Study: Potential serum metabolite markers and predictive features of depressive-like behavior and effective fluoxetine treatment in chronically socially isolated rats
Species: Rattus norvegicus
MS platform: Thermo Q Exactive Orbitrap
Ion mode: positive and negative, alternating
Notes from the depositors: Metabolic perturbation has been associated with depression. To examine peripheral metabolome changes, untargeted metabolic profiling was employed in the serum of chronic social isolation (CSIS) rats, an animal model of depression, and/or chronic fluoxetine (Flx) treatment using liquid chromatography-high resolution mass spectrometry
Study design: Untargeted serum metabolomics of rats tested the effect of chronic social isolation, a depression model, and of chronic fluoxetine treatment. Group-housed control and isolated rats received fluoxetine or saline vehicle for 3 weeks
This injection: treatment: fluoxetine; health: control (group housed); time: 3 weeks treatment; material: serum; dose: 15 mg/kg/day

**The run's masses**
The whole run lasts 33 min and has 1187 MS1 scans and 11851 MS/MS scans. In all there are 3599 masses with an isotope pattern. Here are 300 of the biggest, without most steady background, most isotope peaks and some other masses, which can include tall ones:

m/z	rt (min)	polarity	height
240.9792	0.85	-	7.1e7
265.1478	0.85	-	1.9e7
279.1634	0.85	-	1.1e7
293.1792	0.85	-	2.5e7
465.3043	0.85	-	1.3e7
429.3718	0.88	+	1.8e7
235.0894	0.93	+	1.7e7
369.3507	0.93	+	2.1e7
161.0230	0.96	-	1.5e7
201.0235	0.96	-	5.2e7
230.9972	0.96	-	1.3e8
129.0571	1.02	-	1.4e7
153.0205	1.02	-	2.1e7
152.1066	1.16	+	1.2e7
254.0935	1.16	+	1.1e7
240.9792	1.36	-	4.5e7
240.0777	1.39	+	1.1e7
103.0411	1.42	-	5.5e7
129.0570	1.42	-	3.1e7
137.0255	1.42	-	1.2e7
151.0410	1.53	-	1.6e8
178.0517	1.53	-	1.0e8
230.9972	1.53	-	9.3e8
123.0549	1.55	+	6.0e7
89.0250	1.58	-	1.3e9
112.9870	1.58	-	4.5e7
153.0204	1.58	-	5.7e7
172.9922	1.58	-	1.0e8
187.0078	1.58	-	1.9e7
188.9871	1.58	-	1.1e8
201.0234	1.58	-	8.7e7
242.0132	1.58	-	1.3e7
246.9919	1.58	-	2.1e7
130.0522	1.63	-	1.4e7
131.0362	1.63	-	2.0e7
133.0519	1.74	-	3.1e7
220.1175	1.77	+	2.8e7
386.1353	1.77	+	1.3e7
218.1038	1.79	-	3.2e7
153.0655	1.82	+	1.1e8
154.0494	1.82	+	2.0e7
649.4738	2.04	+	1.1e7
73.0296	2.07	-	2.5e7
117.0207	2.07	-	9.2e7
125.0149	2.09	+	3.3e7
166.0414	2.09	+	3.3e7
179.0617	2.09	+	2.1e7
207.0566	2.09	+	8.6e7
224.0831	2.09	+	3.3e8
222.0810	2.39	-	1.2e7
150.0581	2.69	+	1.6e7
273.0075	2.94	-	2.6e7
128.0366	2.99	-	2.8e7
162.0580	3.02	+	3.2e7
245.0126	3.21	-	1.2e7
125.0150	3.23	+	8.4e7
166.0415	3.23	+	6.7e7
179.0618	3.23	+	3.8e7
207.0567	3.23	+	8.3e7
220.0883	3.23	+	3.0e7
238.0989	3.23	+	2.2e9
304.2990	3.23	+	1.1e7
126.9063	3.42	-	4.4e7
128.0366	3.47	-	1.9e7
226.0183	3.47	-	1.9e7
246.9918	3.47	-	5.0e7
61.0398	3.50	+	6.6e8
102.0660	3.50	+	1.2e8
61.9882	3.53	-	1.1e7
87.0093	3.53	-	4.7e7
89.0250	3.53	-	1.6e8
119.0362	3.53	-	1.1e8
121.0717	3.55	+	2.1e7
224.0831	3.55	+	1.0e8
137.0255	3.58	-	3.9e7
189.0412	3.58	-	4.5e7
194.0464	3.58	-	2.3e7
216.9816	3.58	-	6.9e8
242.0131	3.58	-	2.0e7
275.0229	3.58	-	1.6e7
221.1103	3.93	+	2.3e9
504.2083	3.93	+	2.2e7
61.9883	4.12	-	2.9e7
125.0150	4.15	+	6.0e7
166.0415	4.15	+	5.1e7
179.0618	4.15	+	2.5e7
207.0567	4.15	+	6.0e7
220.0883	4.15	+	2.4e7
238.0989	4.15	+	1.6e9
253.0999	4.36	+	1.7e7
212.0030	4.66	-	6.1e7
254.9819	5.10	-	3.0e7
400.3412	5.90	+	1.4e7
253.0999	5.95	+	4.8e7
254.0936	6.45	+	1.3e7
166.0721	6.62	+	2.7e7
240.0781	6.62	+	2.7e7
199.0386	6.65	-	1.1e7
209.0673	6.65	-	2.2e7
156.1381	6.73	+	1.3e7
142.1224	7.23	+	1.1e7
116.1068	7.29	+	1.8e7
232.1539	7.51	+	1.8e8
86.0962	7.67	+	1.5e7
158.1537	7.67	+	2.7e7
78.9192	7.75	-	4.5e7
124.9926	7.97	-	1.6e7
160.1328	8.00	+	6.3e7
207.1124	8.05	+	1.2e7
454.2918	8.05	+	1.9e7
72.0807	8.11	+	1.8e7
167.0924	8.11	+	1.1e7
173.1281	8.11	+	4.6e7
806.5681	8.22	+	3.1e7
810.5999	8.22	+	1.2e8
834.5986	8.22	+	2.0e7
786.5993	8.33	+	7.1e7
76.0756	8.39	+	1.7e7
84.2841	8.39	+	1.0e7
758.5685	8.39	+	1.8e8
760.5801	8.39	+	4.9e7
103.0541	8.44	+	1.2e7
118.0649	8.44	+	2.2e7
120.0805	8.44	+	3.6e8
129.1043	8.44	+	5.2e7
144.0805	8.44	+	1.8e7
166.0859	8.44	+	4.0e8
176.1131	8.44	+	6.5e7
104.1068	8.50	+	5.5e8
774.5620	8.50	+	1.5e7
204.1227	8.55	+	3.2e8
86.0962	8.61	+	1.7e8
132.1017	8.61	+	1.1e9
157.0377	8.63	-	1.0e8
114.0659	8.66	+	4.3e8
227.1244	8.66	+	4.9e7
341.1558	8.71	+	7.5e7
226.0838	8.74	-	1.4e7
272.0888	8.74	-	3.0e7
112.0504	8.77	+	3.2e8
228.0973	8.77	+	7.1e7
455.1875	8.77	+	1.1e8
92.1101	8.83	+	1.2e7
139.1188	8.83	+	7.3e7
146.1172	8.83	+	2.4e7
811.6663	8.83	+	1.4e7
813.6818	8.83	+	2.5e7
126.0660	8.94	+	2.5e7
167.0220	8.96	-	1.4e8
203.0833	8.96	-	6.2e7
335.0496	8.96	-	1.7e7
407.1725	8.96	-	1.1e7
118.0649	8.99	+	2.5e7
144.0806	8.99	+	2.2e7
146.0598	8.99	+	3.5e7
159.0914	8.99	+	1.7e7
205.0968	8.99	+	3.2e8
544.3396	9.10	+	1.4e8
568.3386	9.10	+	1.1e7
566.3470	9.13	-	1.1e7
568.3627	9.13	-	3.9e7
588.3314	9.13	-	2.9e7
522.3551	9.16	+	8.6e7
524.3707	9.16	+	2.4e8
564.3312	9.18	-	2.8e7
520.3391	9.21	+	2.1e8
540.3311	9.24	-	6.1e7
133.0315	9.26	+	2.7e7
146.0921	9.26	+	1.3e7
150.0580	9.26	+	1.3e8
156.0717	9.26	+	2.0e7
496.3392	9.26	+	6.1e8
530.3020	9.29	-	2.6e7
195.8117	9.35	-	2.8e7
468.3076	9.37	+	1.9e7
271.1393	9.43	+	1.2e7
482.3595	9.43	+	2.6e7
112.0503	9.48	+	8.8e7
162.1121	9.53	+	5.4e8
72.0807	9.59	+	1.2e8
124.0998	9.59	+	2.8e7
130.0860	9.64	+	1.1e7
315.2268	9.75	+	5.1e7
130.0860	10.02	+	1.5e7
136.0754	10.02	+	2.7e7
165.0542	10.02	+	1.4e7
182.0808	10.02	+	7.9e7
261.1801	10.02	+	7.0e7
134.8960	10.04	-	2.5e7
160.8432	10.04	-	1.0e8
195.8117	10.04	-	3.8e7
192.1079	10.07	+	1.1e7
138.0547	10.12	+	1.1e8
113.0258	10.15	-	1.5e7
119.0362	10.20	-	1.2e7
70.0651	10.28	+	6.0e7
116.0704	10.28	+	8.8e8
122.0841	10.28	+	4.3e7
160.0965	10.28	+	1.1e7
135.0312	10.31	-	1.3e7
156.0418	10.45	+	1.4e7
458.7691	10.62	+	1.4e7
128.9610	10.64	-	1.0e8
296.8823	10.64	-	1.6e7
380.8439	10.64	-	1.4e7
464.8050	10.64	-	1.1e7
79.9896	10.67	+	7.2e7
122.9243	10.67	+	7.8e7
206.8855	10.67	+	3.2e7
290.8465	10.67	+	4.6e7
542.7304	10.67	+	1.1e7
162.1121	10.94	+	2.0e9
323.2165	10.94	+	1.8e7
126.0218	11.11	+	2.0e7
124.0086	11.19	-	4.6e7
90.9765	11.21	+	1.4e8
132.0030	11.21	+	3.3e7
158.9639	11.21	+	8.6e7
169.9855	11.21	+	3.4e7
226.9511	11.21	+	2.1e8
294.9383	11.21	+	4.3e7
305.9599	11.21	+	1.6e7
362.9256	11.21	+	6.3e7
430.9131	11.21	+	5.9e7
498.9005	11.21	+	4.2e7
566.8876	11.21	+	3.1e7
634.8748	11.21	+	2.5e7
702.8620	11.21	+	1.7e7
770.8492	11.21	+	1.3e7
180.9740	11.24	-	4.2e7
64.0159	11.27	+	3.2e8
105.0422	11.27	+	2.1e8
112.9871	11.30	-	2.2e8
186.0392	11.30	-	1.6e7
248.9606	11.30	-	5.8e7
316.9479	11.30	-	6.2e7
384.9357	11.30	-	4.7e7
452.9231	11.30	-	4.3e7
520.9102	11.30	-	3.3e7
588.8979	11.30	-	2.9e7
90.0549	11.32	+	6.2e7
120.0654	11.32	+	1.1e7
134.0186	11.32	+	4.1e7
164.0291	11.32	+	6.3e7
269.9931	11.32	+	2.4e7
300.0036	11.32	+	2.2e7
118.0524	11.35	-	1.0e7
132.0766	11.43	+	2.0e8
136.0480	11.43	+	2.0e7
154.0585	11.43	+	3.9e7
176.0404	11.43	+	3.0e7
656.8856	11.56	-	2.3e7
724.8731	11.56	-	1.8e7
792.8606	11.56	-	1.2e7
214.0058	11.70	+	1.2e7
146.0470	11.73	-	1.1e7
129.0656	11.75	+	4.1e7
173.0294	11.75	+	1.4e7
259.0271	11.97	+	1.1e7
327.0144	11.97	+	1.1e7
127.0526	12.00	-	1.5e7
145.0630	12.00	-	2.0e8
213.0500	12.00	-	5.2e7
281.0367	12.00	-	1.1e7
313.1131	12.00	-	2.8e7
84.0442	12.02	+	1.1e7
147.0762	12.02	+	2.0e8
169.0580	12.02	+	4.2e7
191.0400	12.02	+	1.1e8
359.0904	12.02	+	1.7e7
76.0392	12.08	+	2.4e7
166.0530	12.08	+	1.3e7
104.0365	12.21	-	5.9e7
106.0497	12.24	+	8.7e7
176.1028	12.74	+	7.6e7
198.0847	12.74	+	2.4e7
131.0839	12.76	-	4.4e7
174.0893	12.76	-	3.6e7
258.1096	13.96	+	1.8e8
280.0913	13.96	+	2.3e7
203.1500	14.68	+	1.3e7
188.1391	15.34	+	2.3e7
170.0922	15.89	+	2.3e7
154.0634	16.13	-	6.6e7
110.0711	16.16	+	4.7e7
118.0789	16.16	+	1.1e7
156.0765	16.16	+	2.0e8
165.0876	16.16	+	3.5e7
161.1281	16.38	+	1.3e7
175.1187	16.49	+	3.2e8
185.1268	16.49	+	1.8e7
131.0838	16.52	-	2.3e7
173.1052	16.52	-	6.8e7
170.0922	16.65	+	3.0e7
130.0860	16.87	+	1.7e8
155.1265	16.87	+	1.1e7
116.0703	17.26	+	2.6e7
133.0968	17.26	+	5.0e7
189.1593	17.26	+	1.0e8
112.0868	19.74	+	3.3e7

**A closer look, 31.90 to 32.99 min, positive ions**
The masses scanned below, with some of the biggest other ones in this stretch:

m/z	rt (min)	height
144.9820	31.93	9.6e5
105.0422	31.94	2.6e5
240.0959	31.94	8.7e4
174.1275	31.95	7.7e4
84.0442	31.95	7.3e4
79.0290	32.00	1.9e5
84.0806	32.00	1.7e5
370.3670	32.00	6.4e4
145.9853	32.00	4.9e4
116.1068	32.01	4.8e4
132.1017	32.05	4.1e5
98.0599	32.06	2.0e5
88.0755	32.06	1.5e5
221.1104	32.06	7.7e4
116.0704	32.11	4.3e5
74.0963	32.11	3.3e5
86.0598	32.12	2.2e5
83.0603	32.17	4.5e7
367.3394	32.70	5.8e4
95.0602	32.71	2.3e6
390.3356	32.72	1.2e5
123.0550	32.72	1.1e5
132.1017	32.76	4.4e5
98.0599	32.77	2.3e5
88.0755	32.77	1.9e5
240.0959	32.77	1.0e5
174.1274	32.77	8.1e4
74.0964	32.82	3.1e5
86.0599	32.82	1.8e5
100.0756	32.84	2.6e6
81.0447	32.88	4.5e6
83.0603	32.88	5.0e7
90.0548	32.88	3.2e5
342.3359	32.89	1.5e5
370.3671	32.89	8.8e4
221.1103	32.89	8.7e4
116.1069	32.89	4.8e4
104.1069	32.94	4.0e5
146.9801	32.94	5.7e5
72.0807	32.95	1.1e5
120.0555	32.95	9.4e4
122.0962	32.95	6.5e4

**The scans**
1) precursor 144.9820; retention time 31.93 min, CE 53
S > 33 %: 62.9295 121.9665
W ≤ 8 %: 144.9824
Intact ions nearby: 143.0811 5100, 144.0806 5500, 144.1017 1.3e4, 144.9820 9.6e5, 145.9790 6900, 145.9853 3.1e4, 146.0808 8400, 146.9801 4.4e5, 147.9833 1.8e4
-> Reads as inorganic or metal-containing ion.

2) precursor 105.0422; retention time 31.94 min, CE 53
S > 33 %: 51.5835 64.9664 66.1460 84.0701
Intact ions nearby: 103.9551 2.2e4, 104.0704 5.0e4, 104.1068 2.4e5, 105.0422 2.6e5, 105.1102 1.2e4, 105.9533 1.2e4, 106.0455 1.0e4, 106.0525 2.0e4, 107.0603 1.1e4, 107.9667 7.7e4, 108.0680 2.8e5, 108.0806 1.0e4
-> Composition C4H6N2Na+; not identified further. Another ion of the same compound would help confirm this. Much of the strong signal is not assigned to this ion.

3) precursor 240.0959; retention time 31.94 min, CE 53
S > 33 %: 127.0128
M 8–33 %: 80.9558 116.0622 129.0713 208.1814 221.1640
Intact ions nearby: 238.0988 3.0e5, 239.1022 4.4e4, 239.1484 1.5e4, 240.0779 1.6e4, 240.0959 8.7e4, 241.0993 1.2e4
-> Composition C13H17ClNO+; not identified further. What was isolated is the M+2 isotope of that ion.

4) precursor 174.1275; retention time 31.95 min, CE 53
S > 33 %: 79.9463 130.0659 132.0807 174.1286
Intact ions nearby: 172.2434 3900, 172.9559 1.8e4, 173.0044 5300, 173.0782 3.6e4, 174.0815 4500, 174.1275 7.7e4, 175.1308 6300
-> Ion C12H16N+, likely [M+H]+ of C12H15N; structure open.
Candidates for C12H17NO [M+H-H2O]+, with the chance of each:
  Pentedrone, CCCC(NC)C(=O)c1ccccc1 10%
  not listed 90%
Peak assignments:
  130.0659 = C9H8N+ (C3H8 lost)
  132.0807 = C9H10N+ (C3H6 lost)
  174.1286 = C12H16N+ precursor

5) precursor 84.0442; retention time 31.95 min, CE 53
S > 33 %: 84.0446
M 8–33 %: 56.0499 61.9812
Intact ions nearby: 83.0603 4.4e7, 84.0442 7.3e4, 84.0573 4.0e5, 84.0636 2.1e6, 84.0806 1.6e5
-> Ion C4H6NO+, likely [M+H]+ of C4H5NO; structure open. A better scan would help confirm this. The spectrum may be mixed.
Peak assignments:
  56.0499 = C3H6N+ (CO lost)
  84.0446 = C4H6NO+ precursor

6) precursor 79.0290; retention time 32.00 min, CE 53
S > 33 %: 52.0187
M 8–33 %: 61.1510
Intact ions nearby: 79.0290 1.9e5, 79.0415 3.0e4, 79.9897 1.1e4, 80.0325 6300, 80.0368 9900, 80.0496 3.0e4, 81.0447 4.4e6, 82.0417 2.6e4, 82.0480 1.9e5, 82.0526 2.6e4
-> Ion C4H3N2+, likely [M+H]+ of C4H2N2; structure open. A better scan would help confirm this.
Candidates for C4H2N2 [M+H]+, with the chance of each:
  fumaronitrile, N#CC=CC#N 37%
  not listed 63%
Peak assignments:
  52.0187 = C3H2N+ (HCN lost)

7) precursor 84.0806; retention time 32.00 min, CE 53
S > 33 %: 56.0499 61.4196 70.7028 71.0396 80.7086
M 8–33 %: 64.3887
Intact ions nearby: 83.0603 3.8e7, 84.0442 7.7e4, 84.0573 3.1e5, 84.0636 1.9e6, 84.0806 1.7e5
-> Composition C5H10N+; not identified further. A better scan would help confirm this. The spectrum may be mixed.

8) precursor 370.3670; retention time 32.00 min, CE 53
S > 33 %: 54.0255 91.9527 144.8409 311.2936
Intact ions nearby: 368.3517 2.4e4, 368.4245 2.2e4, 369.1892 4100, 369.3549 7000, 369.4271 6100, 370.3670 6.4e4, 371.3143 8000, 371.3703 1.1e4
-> Tentative composition C23H48NO2+. A better scan would help confirm this. Much of the strong signal is not assigned to this ion.

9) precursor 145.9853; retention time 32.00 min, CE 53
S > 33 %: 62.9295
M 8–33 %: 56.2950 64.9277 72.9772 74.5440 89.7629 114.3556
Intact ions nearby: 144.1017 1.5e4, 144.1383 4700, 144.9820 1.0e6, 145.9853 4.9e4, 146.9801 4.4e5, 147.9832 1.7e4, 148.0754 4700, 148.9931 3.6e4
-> Reads as inorganic or metal-containing ion. A better scan would help confirm this.

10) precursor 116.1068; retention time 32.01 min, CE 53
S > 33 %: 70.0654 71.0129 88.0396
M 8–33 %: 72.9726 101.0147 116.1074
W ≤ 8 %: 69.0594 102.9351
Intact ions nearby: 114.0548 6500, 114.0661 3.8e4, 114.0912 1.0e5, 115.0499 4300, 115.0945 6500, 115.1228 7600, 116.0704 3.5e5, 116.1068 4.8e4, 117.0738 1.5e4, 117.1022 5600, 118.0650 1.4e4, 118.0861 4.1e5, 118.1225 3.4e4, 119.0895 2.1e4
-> Composition C6H14NO+; not identified further. The spectrum may be mixed.

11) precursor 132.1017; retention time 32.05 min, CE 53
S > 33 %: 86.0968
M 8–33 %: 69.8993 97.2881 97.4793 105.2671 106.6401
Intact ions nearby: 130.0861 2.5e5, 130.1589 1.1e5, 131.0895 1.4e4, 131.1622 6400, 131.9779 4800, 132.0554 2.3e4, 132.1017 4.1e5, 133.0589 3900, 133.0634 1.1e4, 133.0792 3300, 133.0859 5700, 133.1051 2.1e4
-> Composition C6H14NO2+; not identified further. A better scan would help confirm this. Much of the strong signal is not assigned to this ion.

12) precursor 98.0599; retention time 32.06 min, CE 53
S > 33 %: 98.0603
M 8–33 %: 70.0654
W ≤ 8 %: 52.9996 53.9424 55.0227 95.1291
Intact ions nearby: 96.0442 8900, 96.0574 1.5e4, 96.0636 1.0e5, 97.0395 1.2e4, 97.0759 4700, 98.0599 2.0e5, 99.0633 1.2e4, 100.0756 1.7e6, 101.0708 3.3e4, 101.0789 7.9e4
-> Composition C5H8NO+; not identified further.

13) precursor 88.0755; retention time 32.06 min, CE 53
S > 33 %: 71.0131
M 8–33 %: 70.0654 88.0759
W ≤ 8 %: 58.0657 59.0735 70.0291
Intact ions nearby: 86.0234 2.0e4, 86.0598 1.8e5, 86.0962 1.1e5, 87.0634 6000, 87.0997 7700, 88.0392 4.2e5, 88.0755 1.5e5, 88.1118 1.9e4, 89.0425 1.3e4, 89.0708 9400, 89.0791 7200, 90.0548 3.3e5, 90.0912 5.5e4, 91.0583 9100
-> Composition C4H10NO+; not identified further. Much of the strong signal is not assigned to this ion. The spectrum may be mixed.

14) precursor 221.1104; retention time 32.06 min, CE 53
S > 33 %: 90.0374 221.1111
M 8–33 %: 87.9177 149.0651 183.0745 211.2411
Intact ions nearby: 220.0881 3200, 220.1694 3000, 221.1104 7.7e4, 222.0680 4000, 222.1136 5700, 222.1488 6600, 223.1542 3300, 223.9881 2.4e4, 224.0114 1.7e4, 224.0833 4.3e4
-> [M+H]+ of C12H16N2S, probably Xylazine, Cc1cccc(C)c1NC1=NCCCS1.

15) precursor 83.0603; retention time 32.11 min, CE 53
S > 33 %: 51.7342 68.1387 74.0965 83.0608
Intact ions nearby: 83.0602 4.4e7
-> Tentative composition C4H7N2+. A better scan would help confirm this. Much of the strong signal is not assigned to this ion.

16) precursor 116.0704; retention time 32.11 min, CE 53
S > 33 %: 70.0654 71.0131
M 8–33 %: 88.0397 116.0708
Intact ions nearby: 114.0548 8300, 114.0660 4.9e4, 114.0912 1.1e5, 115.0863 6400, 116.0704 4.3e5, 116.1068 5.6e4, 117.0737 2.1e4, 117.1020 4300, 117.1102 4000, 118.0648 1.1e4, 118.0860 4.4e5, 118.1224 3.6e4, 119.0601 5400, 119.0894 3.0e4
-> Tentatively Proline, O=C(O)C1CCCN1 (C5H9NO2, [M+H]+).
Candidates for C5H9NO2 [M+H]+, with the chance of each:
  Proline, O=C(O)C1CCCN1 59%
  not listed 41%
Peak assignments:
  70.0654 = C4H8N+ (CH2O2 lost)
  71.0131 = C3H3O2+ (C2H7N lost)
  88.0397 = C3H6NO2+ (C2H4 lost)
  116.0708 = C5H10NO2+ precursor

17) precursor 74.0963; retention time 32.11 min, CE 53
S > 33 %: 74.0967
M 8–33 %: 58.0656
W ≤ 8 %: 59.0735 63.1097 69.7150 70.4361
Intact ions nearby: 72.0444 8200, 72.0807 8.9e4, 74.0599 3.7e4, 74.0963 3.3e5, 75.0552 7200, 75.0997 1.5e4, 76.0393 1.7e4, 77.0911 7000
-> Composition C4H12N+; not identified further. Likely class: Organonitrogen compounds.
Peak assignments:
  58.0656 = C3H8N+ (CH4 lost)
  74.0967 = C4H12N+ precursor

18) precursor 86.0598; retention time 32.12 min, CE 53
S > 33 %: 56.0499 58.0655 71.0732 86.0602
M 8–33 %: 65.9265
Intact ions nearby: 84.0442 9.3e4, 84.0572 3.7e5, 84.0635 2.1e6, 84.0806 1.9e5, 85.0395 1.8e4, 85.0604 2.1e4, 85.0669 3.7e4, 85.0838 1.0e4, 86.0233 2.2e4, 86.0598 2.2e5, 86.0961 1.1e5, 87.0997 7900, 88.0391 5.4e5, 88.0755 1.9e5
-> Ion C4H8NO+, likely [M+H]+ of C4H7NO; structure open.

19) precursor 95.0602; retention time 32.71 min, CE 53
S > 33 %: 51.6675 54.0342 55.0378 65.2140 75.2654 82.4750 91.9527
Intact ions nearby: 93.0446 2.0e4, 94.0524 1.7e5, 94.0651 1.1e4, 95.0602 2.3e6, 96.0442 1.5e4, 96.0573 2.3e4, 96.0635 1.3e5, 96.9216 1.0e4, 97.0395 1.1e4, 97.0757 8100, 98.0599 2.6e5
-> Tentative composition C5H7N2+. Much of the strong signal is not assigned to this ion.

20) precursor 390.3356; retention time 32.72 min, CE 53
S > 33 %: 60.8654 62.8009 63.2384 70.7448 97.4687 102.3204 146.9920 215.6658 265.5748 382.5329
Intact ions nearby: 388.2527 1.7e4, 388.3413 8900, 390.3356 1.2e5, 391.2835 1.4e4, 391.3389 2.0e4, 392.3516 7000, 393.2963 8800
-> Tentative composition C25H44NO2+. A better scan would help confirm this. Much of the strong signal is not assigned to this ion.

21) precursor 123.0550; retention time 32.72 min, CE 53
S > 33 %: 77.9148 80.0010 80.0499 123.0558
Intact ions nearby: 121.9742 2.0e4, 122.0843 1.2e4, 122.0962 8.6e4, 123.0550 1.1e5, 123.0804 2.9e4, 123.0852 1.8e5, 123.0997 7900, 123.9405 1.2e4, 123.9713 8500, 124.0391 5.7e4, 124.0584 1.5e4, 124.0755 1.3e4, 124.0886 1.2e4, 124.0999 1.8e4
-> Ion C6H7N2O+, likely [M+H]+ of C6H6N2O; structure open. The spectrum may be mixed.
Candidates for C6H6N2O [M+H]+, with the chance of each:
  Nicotinamide, NC(=O)c1cccnc1 48%
  Isonicotinamide, NC(=O)c1ccncc1 17%
  4H-pyrrolo[1,2-e][1,2,5]oxadiazine, C1=NOc2cccn2C1 8%
  not listed 27%
Peak assignments:
  80.0010 = C3N2O+•
  80.0499 = C5H6N+ (HNCO lost)
  123.0558 = C6H7N2O+ precursor

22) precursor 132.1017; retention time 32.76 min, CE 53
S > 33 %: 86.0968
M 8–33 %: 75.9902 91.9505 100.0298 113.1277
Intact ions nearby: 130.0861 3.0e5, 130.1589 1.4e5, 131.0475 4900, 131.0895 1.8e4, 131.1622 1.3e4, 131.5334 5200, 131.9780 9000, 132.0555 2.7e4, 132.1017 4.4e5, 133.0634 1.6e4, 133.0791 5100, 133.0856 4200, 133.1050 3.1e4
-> Ion C6H14NO2+, likely [M+H]+ of C6H13NO2; structure open. Likely class: Carboxylic acids and derivatives.
Candidates for C6H13NO2 [M+H]+, with the chance of each:
  Isoleucine, CCC(C)C(N)C(=O)O 27%
  Leucine, CC(C)CC(N)C(=O)O 6%
  not listed 67%
Peak assignments:
  86.0968 = C5H12N+ (CH2O2 lost)

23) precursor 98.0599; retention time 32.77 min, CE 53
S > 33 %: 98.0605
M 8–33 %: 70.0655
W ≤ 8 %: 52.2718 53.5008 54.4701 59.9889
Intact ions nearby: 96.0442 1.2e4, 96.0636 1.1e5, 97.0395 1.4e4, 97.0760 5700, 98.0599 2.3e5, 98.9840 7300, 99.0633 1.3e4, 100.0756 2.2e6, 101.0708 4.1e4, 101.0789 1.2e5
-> Composition C5H8NO+; not identified further. A better scan would help confirm this.

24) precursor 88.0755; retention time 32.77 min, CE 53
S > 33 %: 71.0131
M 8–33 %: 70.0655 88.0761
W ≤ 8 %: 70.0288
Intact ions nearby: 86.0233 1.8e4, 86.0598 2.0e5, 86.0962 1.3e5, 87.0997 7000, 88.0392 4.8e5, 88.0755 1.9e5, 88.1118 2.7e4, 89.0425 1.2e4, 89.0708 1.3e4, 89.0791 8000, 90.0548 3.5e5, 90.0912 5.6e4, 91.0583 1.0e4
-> Composition C4H10NO+; not identified further. A better scan would help confirm this. Much of the strong signal is not assigned to this ion. The spectrum may be mixed.

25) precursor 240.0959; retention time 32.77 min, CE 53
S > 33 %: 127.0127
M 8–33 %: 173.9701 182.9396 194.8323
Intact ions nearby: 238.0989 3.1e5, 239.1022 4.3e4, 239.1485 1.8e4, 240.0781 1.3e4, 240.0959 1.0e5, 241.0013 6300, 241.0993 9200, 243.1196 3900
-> Composition C13H17ClNO+; not identified further. What was isolated is the M+2 isotope of that ion.

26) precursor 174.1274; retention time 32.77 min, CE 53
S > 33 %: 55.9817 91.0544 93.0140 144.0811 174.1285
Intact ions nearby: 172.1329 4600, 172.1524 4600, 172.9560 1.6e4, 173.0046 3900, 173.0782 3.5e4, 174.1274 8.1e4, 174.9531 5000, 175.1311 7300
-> Ion C12H16N+, likely [M+H]+ of C12H15N; structure open.
Candidates for C12H15N [M+H]+, with the chance of each:
  C#CCNC(C)Cc1ccccc1 27%
  3,7,7-trimethyl-1H-cyclohepta[b]pyrrole, Cc1c[nH]c2c1=CC=CC(C)(C)C=2 5%
  CC=C(C)C=C1C=CC=CC1=NC 4%
  not listed 64%
Peak assignments:
  91.0544 = C7H7+ (C5H9N lost)
  144.0811 = C10H10N+ (C2H6 lost)
  174.1285 = C12H16N+ precursor

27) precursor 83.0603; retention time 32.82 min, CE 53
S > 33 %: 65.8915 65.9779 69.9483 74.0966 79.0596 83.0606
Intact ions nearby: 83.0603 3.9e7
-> Tentative composition C4H7N2+. Much of the strong signal is not assigned to this ion.

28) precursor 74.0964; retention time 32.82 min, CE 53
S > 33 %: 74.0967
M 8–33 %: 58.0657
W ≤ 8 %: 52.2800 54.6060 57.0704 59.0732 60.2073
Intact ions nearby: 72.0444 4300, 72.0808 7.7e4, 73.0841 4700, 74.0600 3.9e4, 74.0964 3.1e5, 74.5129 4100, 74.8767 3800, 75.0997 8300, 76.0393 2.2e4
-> Composition C4H12N+; not identified further.
Peak assignments:
  57.0704 = C4H9+ (NH3 lost)
  58.0657 = C3H8N+ (CH4 lost)
  74.0967 = C4H12N+ precursor

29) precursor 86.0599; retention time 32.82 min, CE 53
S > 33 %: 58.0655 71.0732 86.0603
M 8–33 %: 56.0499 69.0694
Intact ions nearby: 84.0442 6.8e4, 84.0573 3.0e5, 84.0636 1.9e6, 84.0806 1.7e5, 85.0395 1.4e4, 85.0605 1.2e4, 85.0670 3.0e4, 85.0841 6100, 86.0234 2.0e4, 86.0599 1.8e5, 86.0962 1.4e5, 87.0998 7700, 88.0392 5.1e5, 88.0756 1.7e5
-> Ion C4H8NO+, likely [M+H]+ of C4H7NO; structure open.

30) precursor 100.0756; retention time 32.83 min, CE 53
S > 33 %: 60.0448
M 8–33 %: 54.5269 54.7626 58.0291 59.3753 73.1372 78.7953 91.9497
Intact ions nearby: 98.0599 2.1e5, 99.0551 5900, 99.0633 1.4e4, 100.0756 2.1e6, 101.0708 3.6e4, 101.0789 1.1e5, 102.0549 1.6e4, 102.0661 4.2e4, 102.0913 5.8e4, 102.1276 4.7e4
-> Composition C5H10NO+; not identified further.
Peak assignments:
  58.0291 = C2H4NO+ (C3H6 lost)
  60.0448 = C2H6NO+ (C3H4 lost)

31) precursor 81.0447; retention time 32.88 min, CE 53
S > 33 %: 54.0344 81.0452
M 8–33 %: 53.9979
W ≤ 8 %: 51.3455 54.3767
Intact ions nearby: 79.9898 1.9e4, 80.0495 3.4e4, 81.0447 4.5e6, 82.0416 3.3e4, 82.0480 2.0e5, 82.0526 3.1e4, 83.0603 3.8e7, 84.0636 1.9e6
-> Ion C4H5N2+, likely [M+H]+ of C4H4N2; structure open.
Candidates for C4H4N2 [M+H]+, with the chance of each:
  Pyrimidine, c1cncnc1 29%
  Pyridazine, c1ccnnc1 7%
  Pyrazine, c1cnccn1 7%
  not listed 57%
Peak assignments:
  54.0344 = C3H4N+ (HCN lost)
  81.0452 = C4H5N2+ precursor

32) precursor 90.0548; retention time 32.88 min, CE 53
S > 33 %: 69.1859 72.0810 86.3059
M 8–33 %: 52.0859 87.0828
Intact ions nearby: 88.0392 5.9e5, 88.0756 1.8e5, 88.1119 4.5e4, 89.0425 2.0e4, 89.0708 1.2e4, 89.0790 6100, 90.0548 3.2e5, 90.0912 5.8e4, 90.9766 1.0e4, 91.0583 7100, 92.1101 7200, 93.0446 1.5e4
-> Composition C3H8NO2+; not identified further. A better scan would help confirm this. Much of the strong signal is not assigned to this ion.

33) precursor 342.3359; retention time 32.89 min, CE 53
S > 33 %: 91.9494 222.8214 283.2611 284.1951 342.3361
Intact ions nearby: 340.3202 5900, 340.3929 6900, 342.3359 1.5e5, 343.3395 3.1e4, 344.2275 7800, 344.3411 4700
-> Composition C21H44NO2+; not identified further. A better scan would help confirm this. Much of the strong signal is not assigned to this ion.

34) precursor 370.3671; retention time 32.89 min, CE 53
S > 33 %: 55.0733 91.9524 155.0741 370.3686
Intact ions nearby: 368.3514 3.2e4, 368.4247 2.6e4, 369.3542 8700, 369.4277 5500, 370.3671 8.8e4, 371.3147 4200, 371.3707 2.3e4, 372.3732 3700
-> Tentative composition C23H48NO2+. A better scan would help confirm this.

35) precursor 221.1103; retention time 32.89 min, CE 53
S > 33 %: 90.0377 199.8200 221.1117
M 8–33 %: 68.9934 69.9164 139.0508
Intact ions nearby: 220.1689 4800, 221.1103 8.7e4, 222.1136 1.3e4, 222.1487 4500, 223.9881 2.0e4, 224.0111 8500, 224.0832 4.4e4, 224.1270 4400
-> C12H16N2S, seen as [M+H]+; assigned to Xylazine, Cc1cccc(C)c1NC1=NCCCS1.

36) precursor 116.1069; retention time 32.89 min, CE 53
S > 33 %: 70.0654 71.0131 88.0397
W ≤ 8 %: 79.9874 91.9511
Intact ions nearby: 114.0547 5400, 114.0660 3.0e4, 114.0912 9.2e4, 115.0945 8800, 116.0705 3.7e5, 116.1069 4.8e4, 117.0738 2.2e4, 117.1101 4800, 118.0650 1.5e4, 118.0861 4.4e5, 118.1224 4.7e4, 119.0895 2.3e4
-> Composition C6H14NO+; not identified further. The spectrum may be mixed.

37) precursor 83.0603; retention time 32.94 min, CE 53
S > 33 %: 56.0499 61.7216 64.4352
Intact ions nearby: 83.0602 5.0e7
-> Ion C4H7N2+, likely [M+H]+ of C4H6N2; structure open. A better scan would help confirm this.
Candidates for C4H6N2 [M+H]+, with the chance of each:
  Fomepizole, Cc1cn[nH]c1 37%
  1-Methylimidazole, Cn1ccnc1 10%
  4-methylimidazole, Cc1cnc[nH]1 4%
  not listed 49%
Peak assignments:
  56.0499 = C3H6N+ (HCN lost)

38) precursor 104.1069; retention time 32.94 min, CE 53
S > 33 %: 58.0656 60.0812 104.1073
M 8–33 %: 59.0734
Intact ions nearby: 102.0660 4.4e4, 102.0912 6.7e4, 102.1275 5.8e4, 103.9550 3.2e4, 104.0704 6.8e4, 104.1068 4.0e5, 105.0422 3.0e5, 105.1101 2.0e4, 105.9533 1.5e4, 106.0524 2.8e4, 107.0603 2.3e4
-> Tentatively Choline, C[N+](C)(C)CCO (C5H14NO, [M]+). Likely class: Organonitrogen compounds.
Candidates for C5H14NO [M]+, with the chance of each:
  Choline, C[N+](C)(C)CCO 67%
  not listed 33%
Peak assignments:
  58.0656 = C3H8N+ (C2H6O lost)
  60.0812 = C3H10N+ (C2H4O lost)
  104.1073 = C5H14NO+ precursor

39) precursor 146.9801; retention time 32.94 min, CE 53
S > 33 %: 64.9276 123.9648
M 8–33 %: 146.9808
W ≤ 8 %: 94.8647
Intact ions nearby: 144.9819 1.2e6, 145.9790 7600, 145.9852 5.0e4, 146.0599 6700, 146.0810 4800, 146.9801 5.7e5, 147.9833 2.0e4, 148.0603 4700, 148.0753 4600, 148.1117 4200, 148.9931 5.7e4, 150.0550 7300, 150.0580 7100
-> Reads as inorganic or metal-containing ion. A better scan would help confirm this.

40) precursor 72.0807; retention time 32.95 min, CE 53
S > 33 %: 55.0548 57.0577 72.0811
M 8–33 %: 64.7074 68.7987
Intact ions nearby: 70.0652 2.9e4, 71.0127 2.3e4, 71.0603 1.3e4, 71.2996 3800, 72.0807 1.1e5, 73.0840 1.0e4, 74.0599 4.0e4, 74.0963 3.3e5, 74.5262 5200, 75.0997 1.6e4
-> Ion C4H10N+, likely [M+H]+ of C4H9N; structure open.
Candidates, with the chance of each:
  Pyrrolidine, C1CCNC1 as [M+H]+ 26%
  1-amino-2-methylpropan-2-ol, CC(C)(O)CN as [M+H-H2O]+ 5%
  not listed 69%
Peak assignments:
  55.0548 = C4H7+ (NH3 lost)
  72.0811 = C4H10N+ precursor

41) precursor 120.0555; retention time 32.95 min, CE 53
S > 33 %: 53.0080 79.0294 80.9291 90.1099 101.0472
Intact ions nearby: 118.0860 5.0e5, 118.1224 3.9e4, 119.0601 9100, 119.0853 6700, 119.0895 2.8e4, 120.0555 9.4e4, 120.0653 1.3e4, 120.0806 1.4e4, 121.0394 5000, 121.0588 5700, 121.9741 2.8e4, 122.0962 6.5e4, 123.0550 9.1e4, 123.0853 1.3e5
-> Composition C6H6N3+; not identified further. A better scan would help confirm this. Much of the strong signal is not assigned to this ion.

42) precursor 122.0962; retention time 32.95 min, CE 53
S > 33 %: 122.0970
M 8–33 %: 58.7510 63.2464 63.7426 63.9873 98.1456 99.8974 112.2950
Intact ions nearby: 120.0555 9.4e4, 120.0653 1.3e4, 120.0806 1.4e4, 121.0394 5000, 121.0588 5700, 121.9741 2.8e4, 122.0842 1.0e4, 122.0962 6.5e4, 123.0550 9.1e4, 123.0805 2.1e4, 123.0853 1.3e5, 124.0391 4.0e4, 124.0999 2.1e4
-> Tentative composition C8H12N+. A better scan would help confirm this. Much of the strong signal is not assigned to this ion.

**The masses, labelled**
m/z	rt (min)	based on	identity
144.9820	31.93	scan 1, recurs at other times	probably an inorganic or metal-containing ion (perhaps background, or a peak's tail)
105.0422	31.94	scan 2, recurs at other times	probably C4H6N2Na+ (the spectrum may be mixed) (perhaps background, or a peak's tail)
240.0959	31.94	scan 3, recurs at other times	perhaps an isotope peak of C13H17ClNO+ (perhaps background, or a peak's tail)
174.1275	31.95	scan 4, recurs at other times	probably C12H15N [M+H]+ (perhaps background, or a peak's tail)
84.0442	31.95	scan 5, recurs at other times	probably C4H5NO [M+H]+ (the spectrum may be mixed) (perhaps background, or a peak's tail)
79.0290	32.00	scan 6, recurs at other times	probably C4H2N2 [M+H]+ (perhaps background, or a peak's tail)
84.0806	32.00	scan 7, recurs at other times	probably C5H10N+ (the spectrum may be mixed) (perhaps background, or a peak's tail)
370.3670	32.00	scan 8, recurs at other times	tentatively C23H48NO2+ (the spectrum may be mixed) (perhaps background, or a peak's tail)
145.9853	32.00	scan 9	probably an inorganic or metal-containing ion
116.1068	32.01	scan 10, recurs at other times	probably C6H14NO+ (the spectrum may be mixed) (perhaps background, or a peak's tail)
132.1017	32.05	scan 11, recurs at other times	probably C6H14NO2+ (the spectrum may be mixed) (perhaps background, or a peak's tail)
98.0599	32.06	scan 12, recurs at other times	probably C5H8NO+ (perhaps background, or a peak's tail)
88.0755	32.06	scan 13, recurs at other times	probably C4H10NO+ (the spectrum may be mixed) (perhaps background, or a peak's tail)
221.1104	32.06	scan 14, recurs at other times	likely Xylazine, C12H16N2S [M+H]+ (perhaps background, or a peak's tail)
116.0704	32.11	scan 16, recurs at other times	tentatively Proline, C5H9NO2 [M+H]+ (perhaps background, or a peak's tail)
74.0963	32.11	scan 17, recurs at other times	C4H12N+ (perhaps background, or a peak's tail)
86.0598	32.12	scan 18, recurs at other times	probably C4H7NO [M+H]+ (perhaps background, or a peak's tail)
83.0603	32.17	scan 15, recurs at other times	tentatively C4H7N2+ (the spectrum may be mixed) (perhaps background, or a peak's tail)
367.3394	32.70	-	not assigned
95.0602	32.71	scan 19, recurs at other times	tentatively C5H7N2+ (the spectrum may be mixed) (perhaps background, or a peak's tail)
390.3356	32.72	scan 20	tentatively C25H44NO2+ (the spectrum may be mixed)
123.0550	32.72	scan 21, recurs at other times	probably C6H6N2O [M+H]+ (the spectrum may be mixed) (perhaps background, or a peak's tail)
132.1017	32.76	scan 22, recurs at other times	probably C6H13NO2 [M+H]+ (perhaps background, or a peak's tail)
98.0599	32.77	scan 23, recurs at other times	probably C5H8NO+ (perhaps background, or a peak's tail)
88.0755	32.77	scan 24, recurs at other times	probably C4H10NO+ (the spectrum may be mixed) (perhaps background, or a peak's tail)
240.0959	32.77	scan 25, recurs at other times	perhaps an isotope peak of C13H17ClNO+ (perhaps background, or a peak's tail)
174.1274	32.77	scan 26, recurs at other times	probably C12H15N [M+H]+ (perhaps background, or a peak's tail)
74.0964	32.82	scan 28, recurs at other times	C4H12N+ (perhaps background, or a peak's tail)
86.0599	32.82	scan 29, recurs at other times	probably C4H7NO [M+H]+ (perhaps background, or a peak's tail)
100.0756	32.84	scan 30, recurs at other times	C5H10NO+ (perhaps background, or a peak's tail)
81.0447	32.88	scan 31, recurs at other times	probably C4H4N2 [M+H]+ (perhaps background, or a peak's tail)
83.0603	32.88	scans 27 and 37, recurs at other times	probably C4H6N2 [M+H]+ (perhaps background, or a peak's tail)
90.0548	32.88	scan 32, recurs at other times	probably C3H8NO2+ (the spectrum may be mixed) (perhaps background, or a peak's tail)
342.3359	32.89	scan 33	probably C21H44NO2+ (the spectrum may be mixed)
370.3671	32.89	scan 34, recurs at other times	tentatively C23H48NO2+ (perhaps background, or a peak's tail)
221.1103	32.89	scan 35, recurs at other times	likely Xylazine, C12H16N2S [M+H]+ (perhaps background, or a peak's tail)
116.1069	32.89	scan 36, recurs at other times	probably C6H14NO+ (the spectrum may be mixed) (perhaps background, or a peak's tail)
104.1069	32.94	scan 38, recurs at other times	tentatively Choline, C5H14NO [M]+ (perhaps background, or a peak's tail)
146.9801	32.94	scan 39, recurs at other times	probably an inorganic or metal-containing ion (perhaps background, or a peak's tail)
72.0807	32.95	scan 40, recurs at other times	probably C4H9N [M+H]+ (perhaps background, or a peak's tail)
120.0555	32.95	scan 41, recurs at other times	probably C6H6N3+ (the spectrum may be mixed) (perhaps background, or a peak's tail)
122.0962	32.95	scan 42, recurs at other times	tentatively C8H12N+ (the spectrum may be mixed) (perhaps background, or a peak's tail)